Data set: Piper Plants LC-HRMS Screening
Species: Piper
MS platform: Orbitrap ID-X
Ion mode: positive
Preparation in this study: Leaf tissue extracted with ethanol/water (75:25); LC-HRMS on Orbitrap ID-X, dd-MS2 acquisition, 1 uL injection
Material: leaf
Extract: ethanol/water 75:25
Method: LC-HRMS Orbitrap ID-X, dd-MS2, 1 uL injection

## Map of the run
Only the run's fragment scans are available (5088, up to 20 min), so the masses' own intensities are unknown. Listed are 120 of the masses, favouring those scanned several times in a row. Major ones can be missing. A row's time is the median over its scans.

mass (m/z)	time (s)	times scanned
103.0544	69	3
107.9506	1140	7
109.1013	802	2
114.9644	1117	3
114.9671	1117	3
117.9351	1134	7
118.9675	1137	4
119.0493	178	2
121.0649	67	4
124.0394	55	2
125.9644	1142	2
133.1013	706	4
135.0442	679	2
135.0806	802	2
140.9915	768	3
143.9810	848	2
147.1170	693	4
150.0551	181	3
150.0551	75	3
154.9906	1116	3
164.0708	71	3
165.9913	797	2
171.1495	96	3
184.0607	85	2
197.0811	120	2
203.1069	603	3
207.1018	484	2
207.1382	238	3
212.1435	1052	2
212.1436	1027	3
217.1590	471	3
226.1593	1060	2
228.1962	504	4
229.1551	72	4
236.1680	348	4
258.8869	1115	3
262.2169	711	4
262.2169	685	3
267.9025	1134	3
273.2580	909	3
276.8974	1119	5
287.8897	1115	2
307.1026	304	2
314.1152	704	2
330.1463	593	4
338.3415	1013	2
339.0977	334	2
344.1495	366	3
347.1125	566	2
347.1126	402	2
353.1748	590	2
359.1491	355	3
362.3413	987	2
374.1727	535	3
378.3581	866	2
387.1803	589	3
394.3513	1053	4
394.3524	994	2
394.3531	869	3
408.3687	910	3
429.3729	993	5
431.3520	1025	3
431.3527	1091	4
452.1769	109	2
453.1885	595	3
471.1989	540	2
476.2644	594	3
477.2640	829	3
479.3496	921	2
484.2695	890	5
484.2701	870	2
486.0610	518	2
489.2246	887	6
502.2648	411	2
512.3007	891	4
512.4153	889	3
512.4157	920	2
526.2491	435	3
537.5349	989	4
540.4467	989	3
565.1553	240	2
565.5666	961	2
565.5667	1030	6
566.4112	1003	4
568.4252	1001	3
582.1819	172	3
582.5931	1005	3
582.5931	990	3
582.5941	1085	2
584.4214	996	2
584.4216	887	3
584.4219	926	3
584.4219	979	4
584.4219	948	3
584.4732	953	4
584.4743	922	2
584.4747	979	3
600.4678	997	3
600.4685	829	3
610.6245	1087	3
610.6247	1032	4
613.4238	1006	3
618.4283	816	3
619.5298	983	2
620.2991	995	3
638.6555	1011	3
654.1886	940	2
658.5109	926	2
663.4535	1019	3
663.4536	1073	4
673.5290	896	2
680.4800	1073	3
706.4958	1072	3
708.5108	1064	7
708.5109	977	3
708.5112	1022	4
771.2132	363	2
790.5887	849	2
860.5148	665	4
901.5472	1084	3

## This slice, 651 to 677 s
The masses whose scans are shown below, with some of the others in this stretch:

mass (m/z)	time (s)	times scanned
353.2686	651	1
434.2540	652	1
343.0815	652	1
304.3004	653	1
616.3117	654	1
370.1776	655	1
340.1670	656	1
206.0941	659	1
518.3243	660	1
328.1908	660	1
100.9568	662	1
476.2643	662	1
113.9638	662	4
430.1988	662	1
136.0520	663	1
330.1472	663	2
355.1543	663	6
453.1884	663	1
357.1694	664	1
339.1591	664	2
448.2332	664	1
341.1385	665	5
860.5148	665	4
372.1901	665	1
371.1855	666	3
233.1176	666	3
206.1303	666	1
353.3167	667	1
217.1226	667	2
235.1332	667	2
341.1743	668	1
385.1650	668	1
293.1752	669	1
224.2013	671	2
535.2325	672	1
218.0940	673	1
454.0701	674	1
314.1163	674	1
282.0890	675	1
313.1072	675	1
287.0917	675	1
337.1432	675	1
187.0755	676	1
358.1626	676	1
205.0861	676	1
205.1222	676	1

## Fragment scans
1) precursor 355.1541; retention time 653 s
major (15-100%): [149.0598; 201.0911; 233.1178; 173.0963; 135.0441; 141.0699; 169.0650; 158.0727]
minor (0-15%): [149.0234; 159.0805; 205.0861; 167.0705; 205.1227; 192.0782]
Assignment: The ion is C21H23O5+.
Assigned peaks:
233.1178: C14H17O3+
205.1227: C13H17O2+
205.0861: C12H13O3+
201.0911: C13H13O2+
192.0782: C11H12O3+•
173.0963: C12H13O+
169.0650: C12H9O+
167.0705: C9H11O3+
159.0805: C11H11O+
158.0727: C11H10O+•
149.0598: C9H9O2+
149.0234: C8H5O3+
141.0699: C11H9+
135.0441: C8H7O2+

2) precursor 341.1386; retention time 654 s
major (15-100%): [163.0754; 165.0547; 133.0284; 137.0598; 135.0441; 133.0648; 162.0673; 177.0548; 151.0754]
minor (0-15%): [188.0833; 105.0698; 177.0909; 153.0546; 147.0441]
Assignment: The ion is C20H21O5+.
Assigned peaks:
188.0833: C12H12O2+•
177.0909: C11H13O2+
177.0548: C10H9O3+
165.0547: C9H9O3+
163.0754: C10H11O2+
162.0673: C10H10O2+•
153.0546: C8H9O3+
151.0754: C9H11O2+
147.0441: C9H7O2+
137.0598: C8H9O2+
135.0441: C8H7O2+
133.0648: C9H9O+
133.0284: C8H5O2+
105.0698: C8H9+

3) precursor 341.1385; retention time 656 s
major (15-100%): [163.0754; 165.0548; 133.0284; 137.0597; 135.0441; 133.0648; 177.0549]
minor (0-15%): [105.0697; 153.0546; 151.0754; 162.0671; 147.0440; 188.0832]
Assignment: The ion is C20H21O5+.
Assigned peaks:
177.0549: C10H9O3+
165.0548: C9H9O3+
163.0754: C10H11O2+
153.0546: C8H9O3+
151.0754: C9H11O2+
147.0440: C9H7O2+
137.0597: C8H9O2+
135.0441: C8H7O2+
133.0648: C9H9O+
133.0284: C8H5O2+
105.0697: C8H9+

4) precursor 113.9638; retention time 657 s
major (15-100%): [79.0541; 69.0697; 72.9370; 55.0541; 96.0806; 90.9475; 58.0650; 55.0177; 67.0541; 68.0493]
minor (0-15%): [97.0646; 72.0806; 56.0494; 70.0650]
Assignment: Not annotated.

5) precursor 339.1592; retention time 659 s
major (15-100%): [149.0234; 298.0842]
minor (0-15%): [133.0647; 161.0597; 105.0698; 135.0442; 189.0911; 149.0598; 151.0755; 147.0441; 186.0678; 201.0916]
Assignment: The ion is C21H23O4+.
Assigned peaks:
201.0916: C13H13O2+
189.0911: C12H13O2+
161.0597: C10H9O2+
151.0755: C9H11O2+
149.0598: C9H9O2+
149.0234: C8H5O3+
147.0441: C9H7O2+
135.0442: C8H7O2+
133.0647: C9H9O+
105.0698: C8H9+

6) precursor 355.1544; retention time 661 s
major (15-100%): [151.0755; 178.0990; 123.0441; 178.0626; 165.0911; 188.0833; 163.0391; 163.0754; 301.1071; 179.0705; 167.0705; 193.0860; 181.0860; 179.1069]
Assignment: The ion is C21H23O5+.
Assigned peaks:
301.1071: C17H17O5+ loss of C4H6
193.0860: C11H13O3+
188.0833: C12H12O2+•
181.0860: C10H13O3+
179.1069: C11H15O2+
179.0705: C10H11O3+
178.0990: C11H14O2+•
178.0626: C10H10O3+•
167.0705: C9H11O3+
165.0911: C10H13O2+
163.0754: C10H11O2+
163.0391: C9H7O3+
151.0755: C9H11O2+
123.0441: C7H7O2+

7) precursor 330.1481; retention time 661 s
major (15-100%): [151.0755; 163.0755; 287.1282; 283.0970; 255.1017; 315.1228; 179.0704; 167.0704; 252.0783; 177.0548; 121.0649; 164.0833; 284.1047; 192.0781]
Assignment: Precursor loses C2H6O to 284.1047. By mass alone: 167.0704 C9H11O3+, 151.0755 C9H11O2+, 121.0649 C8H9O+.

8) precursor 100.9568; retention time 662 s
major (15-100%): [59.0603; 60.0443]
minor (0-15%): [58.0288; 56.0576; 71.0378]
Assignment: Unknown.

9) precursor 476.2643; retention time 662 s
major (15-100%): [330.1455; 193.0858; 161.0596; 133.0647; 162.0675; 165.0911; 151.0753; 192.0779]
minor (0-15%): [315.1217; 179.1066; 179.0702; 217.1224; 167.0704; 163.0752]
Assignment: Ion C26H38NO7+, likely [M+NH4]+ of C26H34O7; structure open.
Assigned peaks:
330.1455: C19H22O5+•
315.1217: C18H19O5+
217.1224: C14H17O2+
193.0858: C11H13O3+
192.0779: C11H12O3+•
179.1066: C11H15O2+
179.0702: C10H11O3+
167.0704: C9H11O3+
165.0911: C10H13O2+
163.0752: C10H11O2+
162.0675: C10H10O2+•
161.0596: C10H9O2+
151.0753: C9H11O2+
133.0647: C9H9O+

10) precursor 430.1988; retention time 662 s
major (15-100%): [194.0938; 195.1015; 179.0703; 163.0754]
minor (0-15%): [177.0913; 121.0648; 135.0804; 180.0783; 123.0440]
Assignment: By mass alone: 135.0804 C9H11O+, 121.0648 C8H9O+. Formula candidates: C20H33NO7P+ 0.25.

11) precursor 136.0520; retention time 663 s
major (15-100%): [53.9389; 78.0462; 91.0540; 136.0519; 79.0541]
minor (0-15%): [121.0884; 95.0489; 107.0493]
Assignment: By mass alone: 95.0489 C6H7O+, 91.0540 C7H7+, 79.0541 C6H7+. Possible markers: 91.0540 (benzyl or tropylium).

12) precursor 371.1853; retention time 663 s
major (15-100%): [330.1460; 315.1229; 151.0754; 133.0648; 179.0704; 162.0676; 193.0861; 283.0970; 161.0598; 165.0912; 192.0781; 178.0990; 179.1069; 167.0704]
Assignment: The ion is C22H27O5+.
Assigned peaks:
330.1460: C19H22O5+•
315.1229: C18H19O5+ loss of C4H8
283.0970: C17H15O4+ loss of C5H12O
193.0861: C11H13O3+
192.0781: C11H12O3+•
179.1069: C11H15O2+
179.0704: C10H11O3+
178.0990: C11H14O2+•
167.0704: C9H11O3+
165.0912: C10H13O2+
162.0676: C10H10O2+•
161.0598: C10H9O2+
151.0754: C9H11O2+
133.0648: C9H9O+

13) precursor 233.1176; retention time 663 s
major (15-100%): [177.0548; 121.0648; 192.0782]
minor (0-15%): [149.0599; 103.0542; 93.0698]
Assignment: The ion is C14H17O3+.
Assigned peaks:
192.0782: C11H12O3+•
177.0548: C10H9O3+ loss of C4H8
149.0599: C9H9O2+ loss of C5H8O
121.0648: C8H9O+
103.0542: C8H7+
93.0698: C7H9+

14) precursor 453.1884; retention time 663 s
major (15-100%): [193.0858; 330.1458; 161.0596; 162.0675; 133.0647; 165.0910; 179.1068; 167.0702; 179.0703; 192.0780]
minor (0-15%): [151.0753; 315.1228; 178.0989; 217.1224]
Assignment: Ion C24H30NaO7+, likely [M+Na]+ of C24H30O7; structure open.
Assigned peaks:
330.1458: C19H22O5+•
315.1228: C18H19O5+
217.1224: C14H17O2+
193.0858: C11H13O3+
192.0780: C11H12O3+•
179.1068: C11H15O2+
179.0703: C10H11O3+
167.0702: C9H11O3+
165.0910: C10H13O2+
162.0675: C10H10O2+•
161.0596: C10H9O2+
151.0753: C9H11O2+
133.0647: C9H9O+
Possible structures for C24H30O7 [M+Na]+ (probability):
Piperkadsin b, C=CCC1(C(C)C(OC(C)=O)c2ccc(OC)c(OC)c2)C=C(OC)C(OC)=CC1=O (0.19)
C=CCc1cc(OC)c(OC)cc1OC(C)C(OC(C)=O)c1ccc(OC)c(OC)c1 (0.15)
C=CCc1ccc(OC)c(OC(C)C(OC(C)=O)c2ccc(OC)c(OC)c2)c1OC (0.04)
other (0.62)

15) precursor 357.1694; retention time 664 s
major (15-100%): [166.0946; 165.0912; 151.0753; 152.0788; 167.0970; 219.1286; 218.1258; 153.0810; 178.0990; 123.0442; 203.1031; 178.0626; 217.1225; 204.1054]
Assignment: Tentative composition C21H25O5+.
Assigned peaks:
217.1225: C14H17O2+
178.0990: C11H14O2+•
178.0626: C10H10O3+•
165.0912: C10H13O2+
151.0753: C9H11O2+
123.0442: C7H7O2+

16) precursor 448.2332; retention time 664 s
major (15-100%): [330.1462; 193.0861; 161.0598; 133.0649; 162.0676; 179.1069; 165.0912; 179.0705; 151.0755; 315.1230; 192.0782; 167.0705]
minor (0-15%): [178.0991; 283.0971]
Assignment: Comes out with scan 14, and together they fit one molecule, C24H30O7, as [M+Na]+ there and [M+NH4]+ here. The ion is then C24H34NO7+.
Assigned peaks:
330.1462: C19H22O5+•
315.1230: C18H19O5+
193.0861: C11H13O3+
192.0782: C11H12O3+•
179.1069: C11H15O2+
179.0705: C10H11O3+
178.0991: C11H14O2+•
167.0705: C9H11O3+
165.0912: C10H13O2+
162.0676: C10H10O2+•
161.0598: C10H9O2+
151.0755: C9H11O2+
133.0649: C9H9O+

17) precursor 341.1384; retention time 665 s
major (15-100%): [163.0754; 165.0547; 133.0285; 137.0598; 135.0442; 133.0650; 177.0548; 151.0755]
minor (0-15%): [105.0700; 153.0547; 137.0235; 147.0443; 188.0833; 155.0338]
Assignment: The ion is C20H21O5+.
Assigned peaks:
177.0548: C10H9O3+
165.0547: C9H9O3+
163.0754: C10H11O2+
155.0338: C7H7O4+
153.0547: C8H9O3+
151.0755: C9H11O2+
147.0443: C9H7O2+
137.0598: C8H9O2+
137.0235: C7H5O3+
135.0442: C8H7O2+
133.0650: C9H9O+
133.0285: C8H5O2+
105.0700: C8H9+

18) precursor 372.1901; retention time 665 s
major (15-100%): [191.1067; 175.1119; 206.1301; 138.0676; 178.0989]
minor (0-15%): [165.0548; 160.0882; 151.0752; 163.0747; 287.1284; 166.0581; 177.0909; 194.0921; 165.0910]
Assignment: By mass alone: 165.0910 C10H13O2+, 151.0752 C9H11O2+.

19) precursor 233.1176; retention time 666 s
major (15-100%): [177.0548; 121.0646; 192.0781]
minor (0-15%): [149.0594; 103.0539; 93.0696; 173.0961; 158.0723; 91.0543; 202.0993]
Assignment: The ion is C14H17O3+.
Assigned peaks:
192.0781: C11H12O3+•
177.0548: C10H9O3+ loss of C4H8
173.0961: C12H13O+ loss of C2H4O2
149.0594: C9H9O2+ loss of C5H8O
121.0646: C8H9O+
103.0539: C8H7+
93.0696: C7H9+
91.0543: C7H7+

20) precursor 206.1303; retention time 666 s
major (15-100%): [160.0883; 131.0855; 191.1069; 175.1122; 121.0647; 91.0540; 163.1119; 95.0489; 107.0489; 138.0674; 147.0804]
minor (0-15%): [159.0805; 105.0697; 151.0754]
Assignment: Precursor loses C2H6O to 160.0883, C5H8 to 138.0674. By mass alone: 163.1119 C11H15O+, 151.0754 C9H11O2+, 131.0855 C10H11+, 121.0647 C8H9O+, 107.0489 C7H7O+, 105.0697 C8H9+, 95.0489 C6H7O+, 91.0540 C7H7+. Possible markers: 91.0540 (benzyl or tropylium). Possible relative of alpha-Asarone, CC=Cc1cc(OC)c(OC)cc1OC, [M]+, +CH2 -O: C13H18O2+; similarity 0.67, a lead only.

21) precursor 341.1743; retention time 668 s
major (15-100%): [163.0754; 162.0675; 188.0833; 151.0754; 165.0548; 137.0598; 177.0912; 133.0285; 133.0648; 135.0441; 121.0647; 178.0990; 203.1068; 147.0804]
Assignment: The ion is C21H25O4+.
Assigned peaks:
203.1068: C13H15O2+
188.0833: C12H12O2+•
178.0990: C11H14O2+•
177.0912: C11H13O2+
165.0548: C9H9O3+
163.0754: C10H11O2+
162.0675: C10H10O2+•
151.0754: C9H11O2+
147.0804: C10H11O+
137.0598: C8H9O2+
135.0441: C8H7O2+
133.0648: C9H9O+
133.0285: C8H5O2+
121.0647: C8H9O+

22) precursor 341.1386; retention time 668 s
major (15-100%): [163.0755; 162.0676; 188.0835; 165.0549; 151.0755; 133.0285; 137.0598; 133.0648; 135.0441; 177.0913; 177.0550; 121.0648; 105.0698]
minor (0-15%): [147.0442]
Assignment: The ion is C20H21O5+.
Assigned peaks:
188.0835: C12H12O2+•
177.0913: C11H13O2+
177.0550: C10H9O3+
165.0549: C9H9O3+
163.0755: C10H11O2+
162.0676: C10H10O2+•
151.0755: C9H11O2+
147.0442: C9H7O2+
137.0598: C8H9O2+
135.0441: C8H7O2+
133.0648: C9H9O+
133.0285: C8H5O2+
121.0648: C8H9O+
105.0698: C8H9+

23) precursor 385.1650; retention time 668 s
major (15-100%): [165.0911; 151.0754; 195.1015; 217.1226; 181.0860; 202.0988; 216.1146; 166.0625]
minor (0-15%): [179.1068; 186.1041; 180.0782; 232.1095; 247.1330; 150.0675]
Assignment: Tentative composition C22H25O6+.
Assigned peaks:
247.1330: C15H19O3+
232.1095: C14H16O3+•
217.1226: C14H17O2+
216.1146: C14H16O2+•
202.0988: C13H14O2+•
195.1015: C11H15O3+
186.1041: C13H14O+•
181.0860: C10H13O3+
180.0782: C10H12O3+•
179.1068: C11H15O2+
166.0625: C9H10O3+•
165.0911: C10H13O2+
151.0754: C9H11O2+

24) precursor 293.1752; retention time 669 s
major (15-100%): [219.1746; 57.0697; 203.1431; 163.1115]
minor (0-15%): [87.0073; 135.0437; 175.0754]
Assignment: Ion C17H25O4+, likely [M+H]+ of C17H24O4; structure open.
Assigned peaks:
219.1746: C15H23O+ loss of C2H2O3
203.1431: C14H19O+ loss of C3H6O3
175.0754: C11H11O2+
163.1115: C11H15O+
135.0437: C8H7O2+
87.0073: C3H3O3+
57.0697: C4H9+
Possible structures for C17H24O4 [M+H]+ (probability):
3-(3,5-ditert-butyl-4-hydroxyphenyl)-2-oxopropanoic acid, CC(C)(C)c1cc(CC(=O)C(=O)O)cc(C(C)(C)C)c1O (0.48)
other (0.52)

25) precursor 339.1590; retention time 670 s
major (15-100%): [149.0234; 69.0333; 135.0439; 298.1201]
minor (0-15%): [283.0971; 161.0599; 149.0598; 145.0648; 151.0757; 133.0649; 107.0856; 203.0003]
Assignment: The ion is C21H23O4+.
Assigned peaks:
298.1201: C18H18O4+•
283.0971: C17H15O4+ loss of C4H8
161.0599: C10H9O2+
151.0757: C9H11O2+
149.0598: C9H9O2+
149.0234: C8H5O3+
145.0648: C10H9O+
135.0439: C8H7O2+
133.0649: C9H9O+
107.0856: C8H11+
69.0333: C4H5O+

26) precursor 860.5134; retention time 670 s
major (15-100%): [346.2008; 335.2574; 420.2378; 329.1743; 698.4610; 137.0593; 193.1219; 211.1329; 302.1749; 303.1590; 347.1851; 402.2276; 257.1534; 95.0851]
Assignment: Precursor loses C6H10O5 to 698.4610. By mass alone: 95.0851 C7H11+.

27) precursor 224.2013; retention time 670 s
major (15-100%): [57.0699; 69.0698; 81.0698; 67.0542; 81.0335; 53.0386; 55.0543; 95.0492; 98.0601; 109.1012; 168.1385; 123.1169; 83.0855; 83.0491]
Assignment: [M+H]+ of Pellitorine (C14H25NO); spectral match. CCCCCC=CC=CC(=O)NCC(C)C.
Assigned peaks:
168.1385: C10H18NO+ loss of C4H8
123.1169: C9H15+ (*C=CC=CCCCCC)
109.1012: C8H13+
98.0601: C5H8NO+
95.0492: C6H7O+
83.0855: C6H11+
83.0491: C5H7O+
81.0698: C6H9+
81.0335: C5H5O+
69.0698: C5H9+
67.0542: C5H7+
57.0699: C4H9+
55.0543: C4H7+
53.0386: C4H5+

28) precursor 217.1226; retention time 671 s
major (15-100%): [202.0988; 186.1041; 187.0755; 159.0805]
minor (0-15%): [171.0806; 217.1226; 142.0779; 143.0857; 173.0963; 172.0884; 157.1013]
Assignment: The ion is C14H17O2+. May be an in-source fragment.
Assigned peaks:
217.1226: C14H17O2+ (precursor)
202.0988: C13H14O2+•
187.0755: C12H11O2+ loss of C2H6
186.1041: C13H14O+•
173.0963: C12H13O+ loss of C2H4O
171.0806: C12H11O+ loss of C2H6O
159.0805: C11H11O+ loss of C3H6O
157.1013: C12H13+ loss of C2H4O2
143.0857: C11H11+ loss of C3H6O2
142.0779: C11H10+•

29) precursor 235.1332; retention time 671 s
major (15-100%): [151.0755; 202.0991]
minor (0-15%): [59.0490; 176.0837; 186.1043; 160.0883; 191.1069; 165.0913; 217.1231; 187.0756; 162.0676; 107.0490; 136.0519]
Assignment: The ion is C14H19O3+.
Assigned peaks:
217.1231: C14H17O2+ loss of H2O
202.0991: C13H14O2+•
191.1069: C12H15O2+ loss of C2H4O
187.0756: C12H11O2+
186.1043: C13H14O+•
176.0837: C11H12O2+•
165.0913: C10H13O2+ loss of C4H6O
151.0755: C9H11O2+ loss of C5H8O
107.0490: C7H7O+
59.0490: C3H7O+

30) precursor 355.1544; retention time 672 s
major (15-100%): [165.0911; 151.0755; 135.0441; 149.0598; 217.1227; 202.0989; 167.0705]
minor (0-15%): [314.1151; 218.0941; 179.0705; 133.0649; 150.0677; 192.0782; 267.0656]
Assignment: The ion is C21H23O5+.
Assigned peaks:
314.1151: C18H18O5+•
267.0656: C16H11O4+ loss of C5H12O
218.0941: C13H14O3+•
217.1227: C14H17O2+
202.0989: C13H14O2+•
192.0782: C11H12O3+•
179.0705: C10H11O3+
167.0705: C9H11O3+
165.0911: C10H13O2+
151.0755: C9H11O2+
150.0677: C9H10O2+•
149.0598: C9H9O2+
135.0441: C8H7O2+
133.0649: C9H9O+

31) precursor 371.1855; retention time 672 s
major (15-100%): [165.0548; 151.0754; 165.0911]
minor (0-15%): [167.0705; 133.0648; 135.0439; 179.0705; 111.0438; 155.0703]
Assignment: The ion is C22H27O5+.
Assigned peaks:
179.0705: C10H11O3+
167.0705: C9H11O3+
165.0911: C10H13O2+
165.0548: C9H9O3+
155.0703: C8H11O3+
151.0754: C9H11O2+
135.0439: C8H7O2+
133.0648: C9H9O+
111.0438: C6H7O2+

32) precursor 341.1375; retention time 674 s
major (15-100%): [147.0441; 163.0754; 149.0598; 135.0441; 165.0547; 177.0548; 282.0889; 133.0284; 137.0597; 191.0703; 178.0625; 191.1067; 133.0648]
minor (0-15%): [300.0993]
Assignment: Ion C20H21O5+, likely [M+H]+ of C20H20O5; structure open.
Assigned peaks:
300.0993: C17H16O5+•
282.0889: C17H14O4+•
191.1067: C12H15O2+
191.0703: C11H11O3+
178.0625: C10H10O3+•
177.0548: C10H9O3+
165.0547: C9H9O3+
163.0754: C10H11O2+
149.0598: C9H9O2+
147.0441: C9H7O2+
137.0597: C8H9O2+
135.0441: C8H7O2+
133.0648: C9H9O+
133.0284: C8H5O2+

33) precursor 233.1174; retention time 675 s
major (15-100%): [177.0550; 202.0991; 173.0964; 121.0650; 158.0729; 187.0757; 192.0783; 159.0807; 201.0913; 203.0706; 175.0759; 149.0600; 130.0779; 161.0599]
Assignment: The ion is C14H17O3+.
Assigned peaks:
203.0706: C12H11O3+ loss of C2H6
202.0991: C13H14O2+•
201.0913: C13H13O2+ loss of CH4O
192.0783: C11H12O3+•
187.0757: C12H11O2+ loss of C2H6O
177.0550: C10H9O3+ loss of C4H8
175.0759: C11H11O2+ loss of C3H6O
173.0964: C12H13O+ loss of C2H4O2
161.0599: C10H9O2+ loss of C4H8O
159.0807: C11H11O+ loss of C3H6O2
158.0729: C11H10O+•
149.0600: C9H9O2+ loss of C5H8O
130.0779: C10H10+•
121.0650: C8H9O+

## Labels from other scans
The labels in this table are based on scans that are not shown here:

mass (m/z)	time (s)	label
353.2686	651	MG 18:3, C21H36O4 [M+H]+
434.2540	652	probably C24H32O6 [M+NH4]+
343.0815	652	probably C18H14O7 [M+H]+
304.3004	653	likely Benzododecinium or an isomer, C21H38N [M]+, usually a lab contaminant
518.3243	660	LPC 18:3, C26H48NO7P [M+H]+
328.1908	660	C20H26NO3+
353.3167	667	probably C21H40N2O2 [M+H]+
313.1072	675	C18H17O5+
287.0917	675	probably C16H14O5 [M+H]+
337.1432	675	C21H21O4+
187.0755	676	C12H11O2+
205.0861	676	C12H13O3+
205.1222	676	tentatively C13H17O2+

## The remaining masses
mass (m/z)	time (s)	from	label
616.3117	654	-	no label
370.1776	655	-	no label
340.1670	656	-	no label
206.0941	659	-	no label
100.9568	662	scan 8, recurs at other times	no label (perhaps background, or a peak's tail)
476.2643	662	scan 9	probably C26H34O7 [M+NH4]+
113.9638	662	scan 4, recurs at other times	no label (perhaps background, or a peak's tail)
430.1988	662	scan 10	no label
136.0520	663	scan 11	no label
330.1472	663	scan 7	no label
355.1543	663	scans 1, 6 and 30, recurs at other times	C21H23O5+ (perhaps background, or a peak's tail)
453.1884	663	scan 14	probably C24H30O7 [M+Na]+
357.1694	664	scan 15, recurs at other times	tentatively C21H25O5+ (perhaps background, or a peak's tail)
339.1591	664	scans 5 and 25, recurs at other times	C21H23O4+ (perhaps background, or a peak's tail)
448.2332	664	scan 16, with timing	probably [M+NH4]+ of the molecule that gives 453.1884 (C24H30O7)
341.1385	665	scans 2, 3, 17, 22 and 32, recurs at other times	probably C20H20O5 [M+H]+ (perhaps background, or a peak's tail)
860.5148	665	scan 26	no label
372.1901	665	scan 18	no label
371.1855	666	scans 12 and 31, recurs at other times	C22H27O5+ (perhaps background, or a peak's tail)
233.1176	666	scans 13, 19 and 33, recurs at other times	C14H17O3+ (perhaps background, or a peak's tail)
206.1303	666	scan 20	no label
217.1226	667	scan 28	C14H17O2+
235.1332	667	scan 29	C14H19O3+
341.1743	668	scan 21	C21H25O4+
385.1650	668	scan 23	tentatively C22H25O6+
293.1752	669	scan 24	probably C17H24O4 [M+H]+
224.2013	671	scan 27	putatively Pellitorine, C14H25NO [M+H]+
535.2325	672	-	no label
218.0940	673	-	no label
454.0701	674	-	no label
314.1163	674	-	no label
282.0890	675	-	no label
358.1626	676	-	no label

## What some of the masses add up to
- At 663 s, 2 masses probably come from one molecule, C24H30O7: 453.1884 [M+Na]+ and 448.2332 [M+NH4]+.